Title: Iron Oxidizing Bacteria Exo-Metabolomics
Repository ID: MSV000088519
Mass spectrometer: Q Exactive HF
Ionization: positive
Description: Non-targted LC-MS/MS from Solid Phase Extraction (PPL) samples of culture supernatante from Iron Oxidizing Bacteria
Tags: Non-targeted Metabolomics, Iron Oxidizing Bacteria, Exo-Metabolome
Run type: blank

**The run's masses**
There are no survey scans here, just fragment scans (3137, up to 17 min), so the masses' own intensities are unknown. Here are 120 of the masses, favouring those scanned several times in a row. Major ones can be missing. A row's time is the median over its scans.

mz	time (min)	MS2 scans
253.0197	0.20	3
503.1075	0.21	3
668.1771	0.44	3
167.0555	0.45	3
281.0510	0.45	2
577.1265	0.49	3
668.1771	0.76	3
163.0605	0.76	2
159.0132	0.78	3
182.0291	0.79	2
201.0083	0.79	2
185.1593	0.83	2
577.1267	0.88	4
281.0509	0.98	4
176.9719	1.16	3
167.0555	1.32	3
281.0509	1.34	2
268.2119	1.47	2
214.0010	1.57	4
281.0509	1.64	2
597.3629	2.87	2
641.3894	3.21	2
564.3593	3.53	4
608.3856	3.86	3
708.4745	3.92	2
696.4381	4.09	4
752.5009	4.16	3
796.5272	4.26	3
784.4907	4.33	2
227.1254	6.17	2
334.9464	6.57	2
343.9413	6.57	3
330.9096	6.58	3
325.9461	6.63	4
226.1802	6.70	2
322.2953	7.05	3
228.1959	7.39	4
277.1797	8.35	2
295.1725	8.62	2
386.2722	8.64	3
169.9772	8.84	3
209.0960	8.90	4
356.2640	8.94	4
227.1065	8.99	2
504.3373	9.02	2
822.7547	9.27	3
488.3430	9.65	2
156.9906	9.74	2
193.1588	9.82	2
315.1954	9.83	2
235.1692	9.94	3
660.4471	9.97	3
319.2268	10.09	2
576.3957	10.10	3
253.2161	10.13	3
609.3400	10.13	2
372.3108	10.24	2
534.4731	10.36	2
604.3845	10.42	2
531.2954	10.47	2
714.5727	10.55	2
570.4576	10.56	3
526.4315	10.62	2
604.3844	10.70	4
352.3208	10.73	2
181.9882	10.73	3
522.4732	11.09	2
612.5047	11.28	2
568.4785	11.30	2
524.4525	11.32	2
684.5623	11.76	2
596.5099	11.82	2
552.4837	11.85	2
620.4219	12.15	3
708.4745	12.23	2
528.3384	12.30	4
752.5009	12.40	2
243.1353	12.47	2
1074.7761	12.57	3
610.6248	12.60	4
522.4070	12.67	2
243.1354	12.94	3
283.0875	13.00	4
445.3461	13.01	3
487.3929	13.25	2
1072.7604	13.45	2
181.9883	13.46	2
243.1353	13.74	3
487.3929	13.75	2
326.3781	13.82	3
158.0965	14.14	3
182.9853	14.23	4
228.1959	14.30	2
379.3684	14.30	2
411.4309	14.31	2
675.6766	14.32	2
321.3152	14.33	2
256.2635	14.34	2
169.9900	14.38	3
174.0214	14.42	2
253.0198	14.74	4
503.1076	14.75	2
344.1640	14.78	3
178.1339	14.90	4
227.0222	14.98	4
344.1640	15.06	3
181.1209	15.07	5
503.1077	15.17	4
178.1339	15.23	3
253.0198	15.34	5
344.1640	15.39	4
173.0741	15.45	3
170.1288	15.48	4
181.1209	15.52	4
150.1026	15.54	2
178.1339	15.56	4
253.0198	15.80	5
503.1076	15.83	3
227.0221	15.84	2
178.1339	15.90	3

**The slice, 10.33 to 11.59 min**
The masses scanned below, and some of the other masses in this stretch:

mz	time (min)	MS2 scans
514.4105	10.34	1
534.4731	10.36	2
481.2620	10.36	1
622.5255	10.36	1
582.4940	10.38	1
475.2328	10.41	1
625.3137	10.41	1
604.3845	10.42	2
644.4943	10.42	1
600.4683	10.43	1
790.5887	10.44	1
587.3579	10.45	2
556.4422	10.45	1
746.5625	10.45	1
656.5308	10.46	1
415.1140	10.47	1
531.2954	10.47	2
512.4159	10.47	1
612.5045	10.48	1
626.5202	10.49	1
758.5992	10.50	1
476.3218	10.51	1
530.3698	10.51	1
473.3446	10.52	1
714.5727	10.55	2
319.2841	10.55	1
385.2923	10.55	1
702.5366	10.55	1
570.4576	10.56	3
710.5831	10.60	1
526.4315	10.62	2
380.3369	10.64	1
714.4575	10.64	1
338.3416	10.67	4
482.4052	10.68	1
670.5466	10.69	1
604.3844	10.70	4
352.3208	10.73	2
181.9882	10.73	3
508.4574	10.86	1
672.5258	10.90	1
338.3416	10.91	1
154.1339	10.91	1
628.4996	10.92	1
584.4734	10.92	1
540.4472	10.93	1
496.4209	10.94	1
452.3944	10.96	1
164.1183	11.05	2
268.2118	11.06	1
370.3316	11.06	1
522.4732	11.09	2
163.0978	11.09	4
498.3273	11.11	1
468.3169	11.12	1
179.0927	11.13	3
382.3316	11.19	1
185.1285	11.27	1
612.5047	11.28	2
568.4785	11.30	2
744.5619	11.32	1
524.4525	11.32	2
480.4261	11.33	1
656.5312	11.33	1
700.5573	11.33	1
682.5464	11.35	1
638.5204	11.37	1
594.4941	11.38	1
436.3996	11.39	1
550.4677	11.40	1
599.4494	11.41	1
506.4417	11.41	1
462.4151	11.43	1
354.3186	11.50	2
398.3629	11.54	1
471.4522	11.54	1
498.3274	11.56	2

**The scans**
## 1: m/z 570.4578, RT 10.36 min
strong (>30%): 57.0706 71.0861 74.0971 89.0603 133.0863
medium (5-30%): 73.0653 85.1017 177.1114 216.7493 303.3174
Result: Ion formula C29H64NO9+; adduct and structure open. Estimated probability 1.00. Class: Organooxygen compounds.
Fragment ions: 133.0863 C6H13O3+; 89.0603 C4H9O2+; 85.1017 C6H13+; 73.0653 C4H9O+; 71.0861 C5H11+; 57.0706 C4H9+

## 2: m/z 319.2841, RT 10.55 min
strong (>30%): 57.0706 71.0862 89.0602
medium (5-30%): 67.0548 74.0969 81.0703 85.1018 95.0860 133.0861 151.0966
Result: Putatively Triethylene Glycol Monododecyl Ether (C18H38O4, [M+H]+): CCCCCCCCCCCCOCCOCCOCCO The spectrum does not place double bonds or branches.
Fragment ions: 151.0966 C6H15O4+; 85.1018 C6H13+; 71.0862 C5H11+; 57.0706 C4H9+

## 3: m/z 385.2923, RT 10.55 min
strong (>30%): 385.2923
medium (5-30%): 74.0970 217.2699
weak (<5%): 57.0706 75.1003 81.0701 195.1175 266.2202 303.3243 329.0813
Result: Ion formula C20H42NaO5+; adduct and structure open. This ion alone may not settle the call.

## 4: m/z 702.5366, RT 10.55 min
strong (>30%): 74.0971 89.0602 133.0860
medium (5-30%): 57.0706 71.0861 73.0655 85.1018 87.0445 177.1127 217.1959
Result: Ion formula C35H76NO12+; adduct and structure open. Estimated probability 0.98. Class: Organooxygen compounds.
Fragment ions: 217.1959 C16H25+; 177.1127 C8H17O4+; 133.0860 C6H13O3+; 89.0602 C4H9O2+; 87.0445 C4H7O2+; 85.1018 C6H13+; 73.0655 C4H9O+; 71.0861 C5H11+; 57.0706 C4H9+

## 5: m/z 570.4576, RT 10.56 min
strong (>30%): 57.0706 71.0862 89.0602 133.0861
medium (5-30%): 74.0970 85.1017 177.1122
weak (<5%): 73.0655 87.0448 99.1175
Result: Tentatively CCCCCCCCCCCCCOCCOCCOCCOCCOCCOCCOCCOCCO or a related isomer (C29H60O9, [M+NH4]+). Estimated probability 0.52. Class: Organooxygen compounds.
Fragment ions: 177.1122 C8H17O4+; 133.0861 C6H13O3+; 89.0602 C4H9O2+; 87.0448 C4H7O2+; 85.1017 C6H13+; 73.0655 C4H9O+; 71.0862 C5H11+; 57.0706 C4H9+
Ranked candidates for C29H60O9 [M+NH4]+: CCCCCCCCCCCCCOCCOCCOCCOCCOCCOCCOCCOCCO (0.41); CC(C)CCCCCCCCCCOCCOCCOCCOCCOCCOCCOCCOCCO (0.10); none of these (0.49)

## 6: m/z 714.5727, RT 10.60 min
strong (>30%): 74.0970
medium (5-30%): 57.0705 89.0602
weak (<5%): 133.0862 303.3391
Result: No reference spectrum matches. No confident formula. Low-mass fragments fit 89.0602 C4H9O2+, 74.0970 C4H12N+, 57.0705 C4H9+.

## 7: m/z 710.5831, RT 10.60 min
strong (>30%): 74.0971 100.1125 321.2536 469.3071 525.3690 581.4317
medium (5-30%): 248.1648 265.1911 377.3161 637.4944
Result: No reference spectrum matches. No confident formula. Low-mass fragments fit 100.1125 C6H14N+, 74.0971 C4H12N+.

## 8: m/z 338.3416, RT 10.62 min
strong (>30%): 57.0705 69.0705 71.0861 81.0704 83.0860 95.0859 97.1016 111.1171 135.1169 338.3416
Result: Likely formula C22H43NO ([M+H]+, ion C22H44NO+). Estimated probability 0.94. Class: Fatty Acyls.
Fragment ions: 338.3416 precursor; 135.1169 C10H15+; 111.1171 C8H15+; 97.1016 C7H13+; 95.0859 C7H11+; 83.0860 C6H11+; 81.0704 C6H9+; 71.0861 C5H11+; 69.0705 C5H9+; 57.0705 C4H9+

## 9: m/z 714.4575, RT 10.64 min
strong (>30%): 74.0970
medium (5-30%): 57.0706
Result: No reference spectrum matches. Tentative formulas, best first: C41H64NO9+ 0.60. The first would be C41H63NO9 as [M+H]+. Under C41H64NO9+: fragment formulas: 74.0970 C4H12N+, 57.0706 C4H9+.

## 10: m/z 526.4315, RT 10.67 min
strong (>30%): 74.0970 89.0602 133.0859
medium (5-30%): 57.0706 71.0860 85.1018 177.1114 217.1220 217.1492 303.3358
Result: Ion formula C27H60NO8+; adduct and structure open. Estimated probability 0.91. Class: Organooxygen compounds.
Fragment ions: 217.1220 C14H17O2+; 85.1018 C6H13+; 71.0860 C5H11+; 57.0706 C4H9+

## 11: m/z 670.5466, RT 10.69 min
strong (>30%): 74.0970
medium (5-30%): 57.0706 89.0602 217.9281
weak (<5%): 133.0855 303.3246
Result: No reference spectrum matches. No confident formula. Low-mass fragments fit 89.0602 C4H9O2+, 74.0970 C4H12N+, 57.0706 C4H9+.

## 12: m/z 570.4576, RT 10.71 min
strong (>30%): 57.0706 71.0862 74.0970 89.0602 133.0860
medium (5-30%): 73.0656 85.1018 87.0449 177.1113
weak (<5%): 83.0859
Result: Ion formula C29H64NO9+; adduct and structure open. Estimated probability 1.00. Class: Organooxygen compounds.
Fragment ions: 133.0860 C6H13O3+; 89.0602 C4H9O2+; 87.0449 C4H7O2+; 85.1018 C6H13+; 83.0859 C6H11+; 73.0656 C4H9O+; 71.0862 C5H11+; 57.0706 C4H9+

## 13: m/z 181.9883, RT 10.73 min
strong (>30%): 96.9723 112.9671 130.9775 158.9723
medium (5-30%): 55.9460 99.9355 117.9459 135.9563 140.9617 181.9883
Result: Likely inorganic or metal-containing ion. Estimated probability 0.80.

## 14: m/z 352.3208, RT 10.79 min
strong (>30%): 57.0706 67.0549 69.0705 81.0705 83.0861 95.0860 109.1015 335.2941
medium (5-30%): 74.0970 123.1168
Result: Ion formula C22H42NO2+; adduct and structure open. Estimated probability 1.00. Class: Fatty Acyls.
Fragment ions: 123.1168 C9H15+; 109.1015 C8H13+; 95.0860 C7H11+; 83.0861 C6H11+; 81.0705 C6H9+; 69.0705 C5H9+; 67.0549 C5H7+; 57.0706 C4H9+

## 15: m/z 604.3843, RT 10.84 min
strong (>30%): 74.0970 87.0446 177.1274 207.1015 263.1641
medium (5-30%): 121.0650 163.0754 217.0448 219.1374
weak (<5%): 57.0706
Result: Ion formula C34H54NO8+; adduct and structure open. Estimated probability 0.98. Class: Benzene and substituted derivatives.
Fragment ions: 263.1641 C16H23O3+; 207.1015 C12H15O3+; 177.1274 C12H17O+; 163.0754 C10H11O2+; 121.0650 C8H9O+; 87.0446 C4H7O2+; 57.0706 C4H9+

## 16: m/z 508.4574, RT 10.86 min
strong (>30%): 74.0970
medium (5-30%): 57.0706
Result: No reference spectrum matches. No confident formula. Low-mass fragments fit 74.0970 C4H12N+, 57.0706 C4H9+.

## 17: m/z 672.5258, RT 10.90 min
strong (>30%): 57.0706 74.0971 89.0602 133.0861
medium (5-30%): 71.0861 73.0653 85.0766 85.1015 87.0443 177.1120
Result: Best ion formula, uncertain: C34H74NO11+. Estimated probability 0.87. Class: Organooxygen compounds.
Fragment ions: 177.1120 C8H17O4+; 133.0861 C6H13O3+; 89.0602 C4H9O2+; 87.0443 C4H7O2+; 85.1015 C6H13+; 73.0653 C4H9O+; 71.0861 C5H11+; 57.0706 C4H9+

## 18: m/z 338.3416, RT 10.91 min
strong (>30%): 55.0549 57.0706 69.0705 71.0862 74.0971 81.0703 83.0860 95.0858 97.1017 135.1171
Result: [M+H]+ of FA 22:1 amide, C22H43NO; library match, given at the level the spectrum supports. The chain is known only by its carbons and double bonds. Belongs to fatty acid amide.
Fragment ions: 135.1171 C10H15+; 97.1017 C7H13+; 95.0858 C7H11+; 83.0860 C6H11+; 81.0703 C6H9+; 71.0862 C5H11+; 69.0705 C5H9+; 57.0706 C4H9+; 55.0549 C4H7+

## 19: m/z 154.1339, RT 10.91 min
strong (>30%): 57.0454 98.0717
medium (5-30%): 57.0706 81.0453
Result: Likely formula C8H15N3 ([M+H]+, ion C8H16N3+). Estimated probability 0.95.
Fragment ions: 98.0717 C4H8N3+ (C4H8 lost); 81.0453 C4H5N2+ (C4H11N lost); 57.0706 C4H9+ (C4H7N3 lost); 57.0454 C2H5N2+ (C6H11N lost)

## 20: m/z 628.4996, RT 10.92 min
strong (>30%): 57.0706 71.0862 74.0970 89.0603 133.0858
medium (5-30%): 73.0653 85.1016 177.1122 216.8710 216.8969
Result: Best ion formula, uncertain: C32H70NO10+. Estimated probability 0.88. Class: Organooxygen compounds.
Fragment ions: 177.1122 C8H17O4+; 133.0858 C6H13O3+; 89.0603 C4H9O2+; 85.1016 C6H13+; 73.0653 C4H9O+; 71.0862 C5H11+; 57.0706 C4H9+

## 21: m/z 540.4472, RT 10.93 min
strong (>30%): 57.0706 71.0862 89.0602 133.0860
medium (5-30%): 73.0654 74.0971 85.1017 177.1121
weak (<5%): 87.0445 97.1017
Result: Tentatively CCCCCCCCCCCCCCOCCOCCOCCOCCOCCOCCOCCO or a related isomer (C28H58O8, [M+NH4]+). Estimated probability 0.61. Class: Organooxygen compounds.
Fragment ions: 85.1017 C6H13+; 73.0654 C4H9O+; 71.0862 C5H11+; 57.0706 C4H9+

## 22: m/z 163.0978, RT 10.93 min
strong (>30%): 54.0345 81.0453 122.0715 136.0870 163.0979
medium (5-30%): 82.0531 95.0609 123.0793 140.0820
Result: Ion formula C8H11N4+; adduct and structure open. Estimated probability 1.00.
Fragment ions: 163.0979 precursor; 136.0870 C7H10N3+ (HCN lost); 122.0715 C6H8N3+ (C2H3N lost); 95.0609 C5H7N2+ (C3H4N2 lost); 81.0453 C4H5N2+ (C4H6N2 lost); 54.0345 C3H4N+

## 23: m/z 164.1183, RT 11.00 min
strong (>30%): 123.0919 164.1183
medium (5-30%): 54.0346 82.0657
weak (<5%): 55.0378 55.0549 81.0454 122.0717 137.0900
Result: Ion formula C9H14N3+; adduct and structure open. Estimated probability 1.00.
Fragment ions: 164.1183 precursor; 123.0919 C7H11N2+ (C2H3N lost); 122.0717 C6H8N3+ (C3H6 lost); 82.0657 C5H8N+ (C4H6N2 lost); 81.0454 C4H5N2+ (C5H9N lost); 55.0549 C4H7+; 54.0346 C3H4N+

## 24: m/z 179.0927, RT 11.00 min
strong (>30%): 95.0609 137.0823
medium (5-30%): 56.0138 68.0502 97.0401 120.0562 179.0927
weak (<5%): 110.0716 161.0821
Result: Ion formula C8H11N4O+; adduct and structure open. Estimated probability 1.00. Class: Azoles.
Fragment ions: 179.0927 precursor; 137.0823 C6H9N4+ (C2H2O lost); 120.0562 C6H6N3+ (C2H5NO lost); 97.0401 C4H5N2O+ (C4H6N2 lost); 95.0609 C5H7N2+ (C3H4N2O lost); 68.0502 C4H6N+; 56.0138 C2H2NO+

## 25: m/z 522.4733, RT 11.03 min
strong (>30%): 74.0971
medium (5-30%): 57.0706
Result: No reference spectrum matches. No confident formula. Low-mass fragments fit 74.0971 C4H12N+, 57.0706 C4H9+.

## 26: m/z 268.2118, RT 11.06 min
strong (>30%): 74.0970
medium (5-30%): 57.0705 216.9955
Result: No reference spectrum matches. No confident formula. Low-mass fragments fit 74.0970 C4H12N+, 57.0705 C4H9+.

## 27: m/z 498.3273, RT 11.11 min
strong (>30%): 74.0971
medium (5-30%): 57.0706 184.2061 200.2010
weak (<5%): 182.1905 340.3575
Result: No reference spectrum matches. Tentative formulas, best first: C23H48NO10+ 0.90. Under C23H48NO10+: peaks explained: 200.2010 C12H26NO+, 184.2061 C12H26N+, 57.0706 C4H9+.

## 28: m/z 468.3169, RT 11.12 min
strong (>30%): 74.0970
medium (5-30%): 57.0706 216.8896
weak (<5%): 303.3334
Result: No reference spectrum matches. Tentative formulas, best first: C22H46NO9+ 0.67. Low-mass fragments fit 74.0970 C4H12N+, 57.0706 C4H9+.

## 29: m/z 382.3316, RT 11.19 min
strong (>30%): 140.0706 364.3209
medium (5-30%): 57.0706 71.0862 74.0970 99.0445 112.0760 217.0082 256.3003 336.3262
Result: Likely formula C23H43NO3 ([M+H]+, ion C23H44NO3+). Estimated probability 0.88.
Fragment ions: 336.3262 C22H42NO+ (CH2O2 lost); 256.3003 C17H38N+; 140.0706 C7H10NO2+; 112.0760 C6H10NO+; 99.0445 C5H7O2+; 74.0970 C4H12N+; 71.0862 C5H11+; 57.0706 C4H9+

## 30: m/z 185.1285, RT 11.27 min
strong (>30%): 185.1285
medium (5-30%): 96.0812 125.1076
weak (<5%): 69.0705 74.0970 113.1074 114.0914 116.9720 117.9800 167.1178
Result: Likely formula C9H16N2O2 ([M+H]+, ion C9H17N2O2+). Estimated probability 0.86.
Fragment ions: 185.1285 precursor; 167.1178 C9H15N2O+ (H2O lost); 125.1076 C7H13N2+ (C2H4O2 lost); 114.0914 C6H12NO+ (C3H5NO lost); 113.1074 C6H13N2+ (C3H4O2 lost); 96.0812 C6H10N+ (C3H7NO2 lost); 74.0970 C4H12N+; 69.0705 C5H9+
Ranked candidates for C9H16N2O2 [M+H]+: 3-(3,4,5,6-tetrahydro-2H-azepin-7-ylamino)propanoic acid, O=C(O)CCNC1=NCCCCC1 (0.49); none of these (0.51)

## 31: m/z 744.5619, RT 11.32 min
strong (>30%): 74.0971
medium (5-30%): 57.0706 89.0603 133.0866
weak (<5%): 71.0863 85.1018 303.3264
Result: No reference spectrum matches. Tentative formulas, best first: C41H78NO10+ 0.86. The first would be C41H77NO10 as [M+H]+. Under C41H78NO10+: assigned ions: 74.0971 C4H12N+, 57.0706 C4H9+.

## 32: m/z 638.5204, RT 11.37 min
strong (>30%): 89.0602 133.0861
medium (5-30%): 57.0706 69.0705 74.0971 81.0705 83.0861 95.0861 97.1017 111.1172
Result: Tentatively CCCCCCCCC=CCCCCCCCCOCCOCCOCCOCCOCCOCCOCCOCCO or a related isomer (C34H68O9, [M+NH4]+). Estimated probability 0.53. Class: Organooxygen compounds.
Fragment ions: 111.1172 C8H15+; 97.1017 C7H13+; 95.0861 C7H11+; 83.0861 C6H11+; 81.0705 C6H9+; 69.0705 C5H9+; 57.0706 C4H9+

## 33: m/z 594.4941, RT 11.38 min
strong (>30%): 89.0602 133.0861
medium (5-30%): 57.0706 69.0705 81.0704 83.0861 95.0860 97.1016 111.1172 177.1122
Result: Tentatively CCCCCCCCC=CCCCCCCCCOCCOCCOCCOCCOCCOCCOCCO or a related isomer (C32H64O8, [M+NH4]+). Estimated probability 0.61. Class: Organooxygen compounds.
Fragment ions: 111.1172 C8H15+; 97.1016 C7H13+; 95.0860 C7H11+; 83.0861 C6H11+; 81.0704 C6H9+; 69.0705 C5H9+; 57.0706 C4H9+

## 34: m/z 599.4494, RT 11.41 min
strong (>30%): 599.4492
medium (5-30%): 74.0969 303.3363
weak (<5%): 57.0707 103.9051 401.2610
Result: Comes out with scan 33, and together they fit one molecule, C32H64O8, as [M+NH4]+ there and [M+Na]+ here. So this ion is probably C32H64NaO8+.

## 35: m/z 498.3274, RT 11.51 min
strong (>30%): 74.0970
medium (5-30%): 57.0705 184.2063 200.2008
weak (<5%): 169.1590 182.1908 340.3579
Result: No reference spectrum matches. No confident formula. Low-mass fragments fit 74.0970 C4H12N+, 57.0705 C4H9+.

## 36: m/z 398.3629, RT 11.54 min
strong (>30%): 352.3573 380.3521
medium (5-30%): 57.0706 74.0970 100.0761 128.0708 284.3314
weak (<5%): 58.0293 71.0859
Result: Likely formula C24H47NO3 ([M+H]+, ion C24H48NO3+).

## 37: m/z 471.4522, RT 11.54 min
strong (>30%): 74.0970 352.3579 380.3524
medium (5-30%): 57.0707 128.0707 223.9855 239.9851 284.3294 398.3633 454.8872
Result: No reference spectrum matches. Tentative formulas, best first: C28H59N2O3+ 0.44. Low-mass fragments fit 128.0707 C6H10NO2+, 74.0970 C4H12N+.

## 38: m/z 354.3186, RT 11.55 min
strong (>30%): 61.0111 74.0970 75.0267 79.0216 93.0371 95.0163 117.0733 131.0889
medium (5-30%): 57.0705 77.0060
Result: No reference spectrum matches. No confident formula. Low-mass fragments fit 74.0970 C4H12N+, 57.0705 C4H9+.

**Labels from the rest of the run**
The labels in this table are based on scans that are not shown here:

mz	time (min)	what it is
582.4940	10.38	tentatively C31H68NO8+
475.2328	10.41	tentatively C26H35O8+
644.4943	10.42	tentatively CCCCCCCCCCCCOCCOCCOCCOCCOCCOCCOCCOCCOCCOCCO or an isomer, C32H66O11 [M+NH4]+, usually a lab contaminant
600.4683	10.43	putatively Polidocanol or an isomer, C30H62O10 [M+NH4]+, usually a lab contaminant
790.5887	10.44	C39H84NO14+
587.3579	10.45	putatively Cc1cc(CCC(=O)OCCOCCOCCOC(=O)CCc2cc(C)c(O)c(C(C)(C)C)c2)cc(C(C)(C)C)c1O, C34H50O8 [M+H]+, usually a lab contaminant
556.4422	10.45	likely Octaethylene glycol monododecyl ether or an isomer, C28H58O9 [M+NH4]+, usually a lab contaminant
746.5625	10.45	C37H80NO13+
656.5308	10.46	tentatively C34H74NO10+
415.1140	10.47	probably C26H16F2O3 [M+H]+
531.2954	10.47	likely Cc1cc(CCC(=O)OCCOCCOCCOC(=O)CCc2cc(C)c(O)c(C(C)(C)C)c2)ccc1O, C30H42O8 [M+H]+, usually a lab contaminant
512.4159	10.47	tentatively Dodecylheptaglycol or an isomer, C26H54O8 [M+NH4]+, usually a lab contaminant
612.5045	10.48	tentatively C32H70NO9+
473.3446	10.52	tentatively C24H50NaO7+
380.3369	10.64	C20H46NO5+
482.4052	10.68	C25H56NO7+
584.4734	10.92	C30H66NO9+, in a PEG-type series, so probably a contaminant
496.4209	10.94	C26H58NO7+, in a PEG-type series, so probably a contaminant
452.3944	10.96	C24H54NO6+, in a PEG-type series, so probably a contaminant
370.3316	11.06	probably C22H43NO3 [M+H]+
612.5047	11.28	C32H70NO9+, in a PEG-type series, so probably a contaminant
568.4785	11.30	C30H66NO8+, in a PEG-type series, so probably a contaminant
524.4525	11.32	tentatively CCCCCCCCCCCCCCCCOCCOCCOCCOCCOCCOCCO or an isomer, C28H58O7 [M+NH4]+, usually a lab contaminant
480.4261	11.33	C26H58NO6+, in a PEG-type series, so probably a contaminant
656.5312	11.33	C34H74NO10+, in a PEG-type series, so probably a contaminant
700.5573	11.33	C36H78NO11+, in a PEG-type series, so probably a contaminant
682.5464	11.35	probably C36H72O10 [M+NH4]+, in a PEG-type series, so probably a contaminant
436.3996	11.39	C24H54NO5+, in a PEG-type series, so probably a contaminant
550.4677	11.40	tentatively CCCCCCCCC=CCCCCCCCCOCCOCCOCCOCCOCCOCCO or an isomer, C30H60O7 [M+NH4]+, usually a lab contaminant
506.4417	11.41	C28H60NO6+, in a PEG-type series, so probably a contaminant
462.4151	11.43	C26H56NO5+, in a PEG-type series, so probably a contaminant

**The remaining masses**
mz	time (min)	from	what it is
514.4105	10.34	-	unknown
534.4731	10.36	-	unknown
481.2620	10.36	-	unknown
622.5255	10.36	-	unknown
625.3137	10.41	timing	probably [M+K]+ of the molecule that gives 587.3579 (C34H50O8), usually a lab contaminant
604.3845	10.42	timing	probably [M+NH4]+ of the molecule that gives 587.3579 (C34H50O8), usually a lab contaminant
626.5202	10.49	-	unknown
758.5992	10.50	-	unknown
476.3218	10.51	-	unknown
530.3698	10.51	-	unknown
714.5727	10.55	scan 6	unknown
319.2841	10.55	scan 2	putatively Triethylene Glycol Monododecyl Ether or an isomer, C18H38O4 [M+H]+, usually a lab contaminant
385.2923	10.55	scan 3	probably C20H42NaO5+
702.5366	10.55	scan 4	C35H76NO12+
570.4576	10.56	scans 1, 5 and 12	tentatively CCCCCCCCCCCCCOCCOCCOCCOCCOCCOCCOCCOCCO or an isomer, C29H60O9 [M+NH4]+, usually a lab contaminant
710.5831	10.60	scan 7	unknown
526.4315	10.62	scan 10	C27H60NO8+
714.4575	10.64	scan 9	unknown
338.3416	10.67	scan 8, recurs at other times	probably C22H43NO [M+H]+ (perhaps background, or a peak's tail)
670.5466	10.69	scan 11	unknown
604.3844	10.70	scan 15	C34H54NO8+
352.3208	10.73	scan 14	C22H42NO2+
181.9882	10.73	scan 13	probably an inorganic or metal-containing ion
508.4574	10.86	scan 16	unknown
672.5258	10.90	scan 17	tentatively C34H74NO11+, in a PEG-type series, so probably a contaminant
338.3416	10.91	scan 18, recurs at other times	putatively FA 22:1 amide, C22H43NO [M+H]+, usually a lab contaminant (perhaps background, or a peak's tail)
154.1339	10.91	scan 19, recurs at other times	probably C8H15N3 [M+H]+ (perhaps background, or a peak's tail)
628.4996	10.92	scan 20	tentatively C32H70NO10+, in a PEG-type series, so probably a contaminant
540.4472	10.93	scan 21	tentatively CCCCCCCCCCCCCCOCCOCCOCCOCCOCCOCCOCCO or an isomer, C28H58O8 [M+NH4]+, usually a lab contaminant
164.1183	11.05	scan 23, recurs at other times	C9H14N3+ (perhaps background, or a peak's tail)
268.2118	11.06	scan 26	unknown
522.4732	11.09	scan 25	unknown
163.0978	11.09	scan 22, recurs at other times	C8H11N4+ (perhaps background, or a peak's tail)
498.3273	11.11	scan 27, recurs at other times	unknown (perhaps background, or a peak's tail)
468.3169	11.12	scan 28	unknown
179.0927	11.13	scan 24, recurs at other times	C8H11N4O+ (perhaps background, or a peak's tail)
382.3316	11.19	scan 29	probably C23H43NO3 [M+H]+
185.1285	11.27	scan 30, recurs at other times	probably C9H16N2O2 [M+H]+ (perhaps background, or a peak's tail)
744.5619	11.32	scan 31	unknown
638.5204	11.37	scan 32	tentatively CCCCCCCCC=CCCCCCCCCOCCOCCOCCOCCOCCOCCOCCOCCO or an isomer, C34H68O9 [M+NH4]+, usually a lab contaminant
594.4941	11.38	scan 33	tentatively CCCCCCCCC=CCCCCCCCCOCCOCCOCCOCCOCCOCCOCCO or an isomer, C32H64O8 [M+NH4]+, usually a lab contaminant
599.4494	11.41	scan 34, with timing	probably [M+Na]+ of the molecule that gives 594.4941 (tentatively CCCCCCCCC=CCCCCCCCCOCCOCCOCCOCCOCCOCCOCCO or an isomer), usually a lab contaminant
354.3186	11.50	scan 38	unknown
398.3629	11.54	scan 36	probably C24H47NO3 [M+H]+
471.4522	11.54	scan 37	unknown
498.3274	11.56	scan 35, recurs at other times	unknown (perhaps background, or a peak's tail)

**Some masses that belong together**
- At 10.45 min, 3 masses probably come from one molecule, putatively Cc1cc(CCC(=O)OCCOCCOCCOC(=O)CCc2cc(C)c(O)c(C(C)(C)C)c2)cc(C(C)(C)C)c1O (C34H50O8), usually a lab contaminant: 587.3579 [M+H]+, 604.3845 [M+NH4]+ and 625.3137 [M+K]+.
- At 11.38 min, 2 masses probably come from one molecule, tentatively CCCCCCCCC=CCCCCCCCCOCCOCCOCCOCCOCCOCCOCCO or an isomer (C32H64O8), usually a lab contaminant: 594.4941 [M+NH4]+ and 599.4494 [M+Na]+.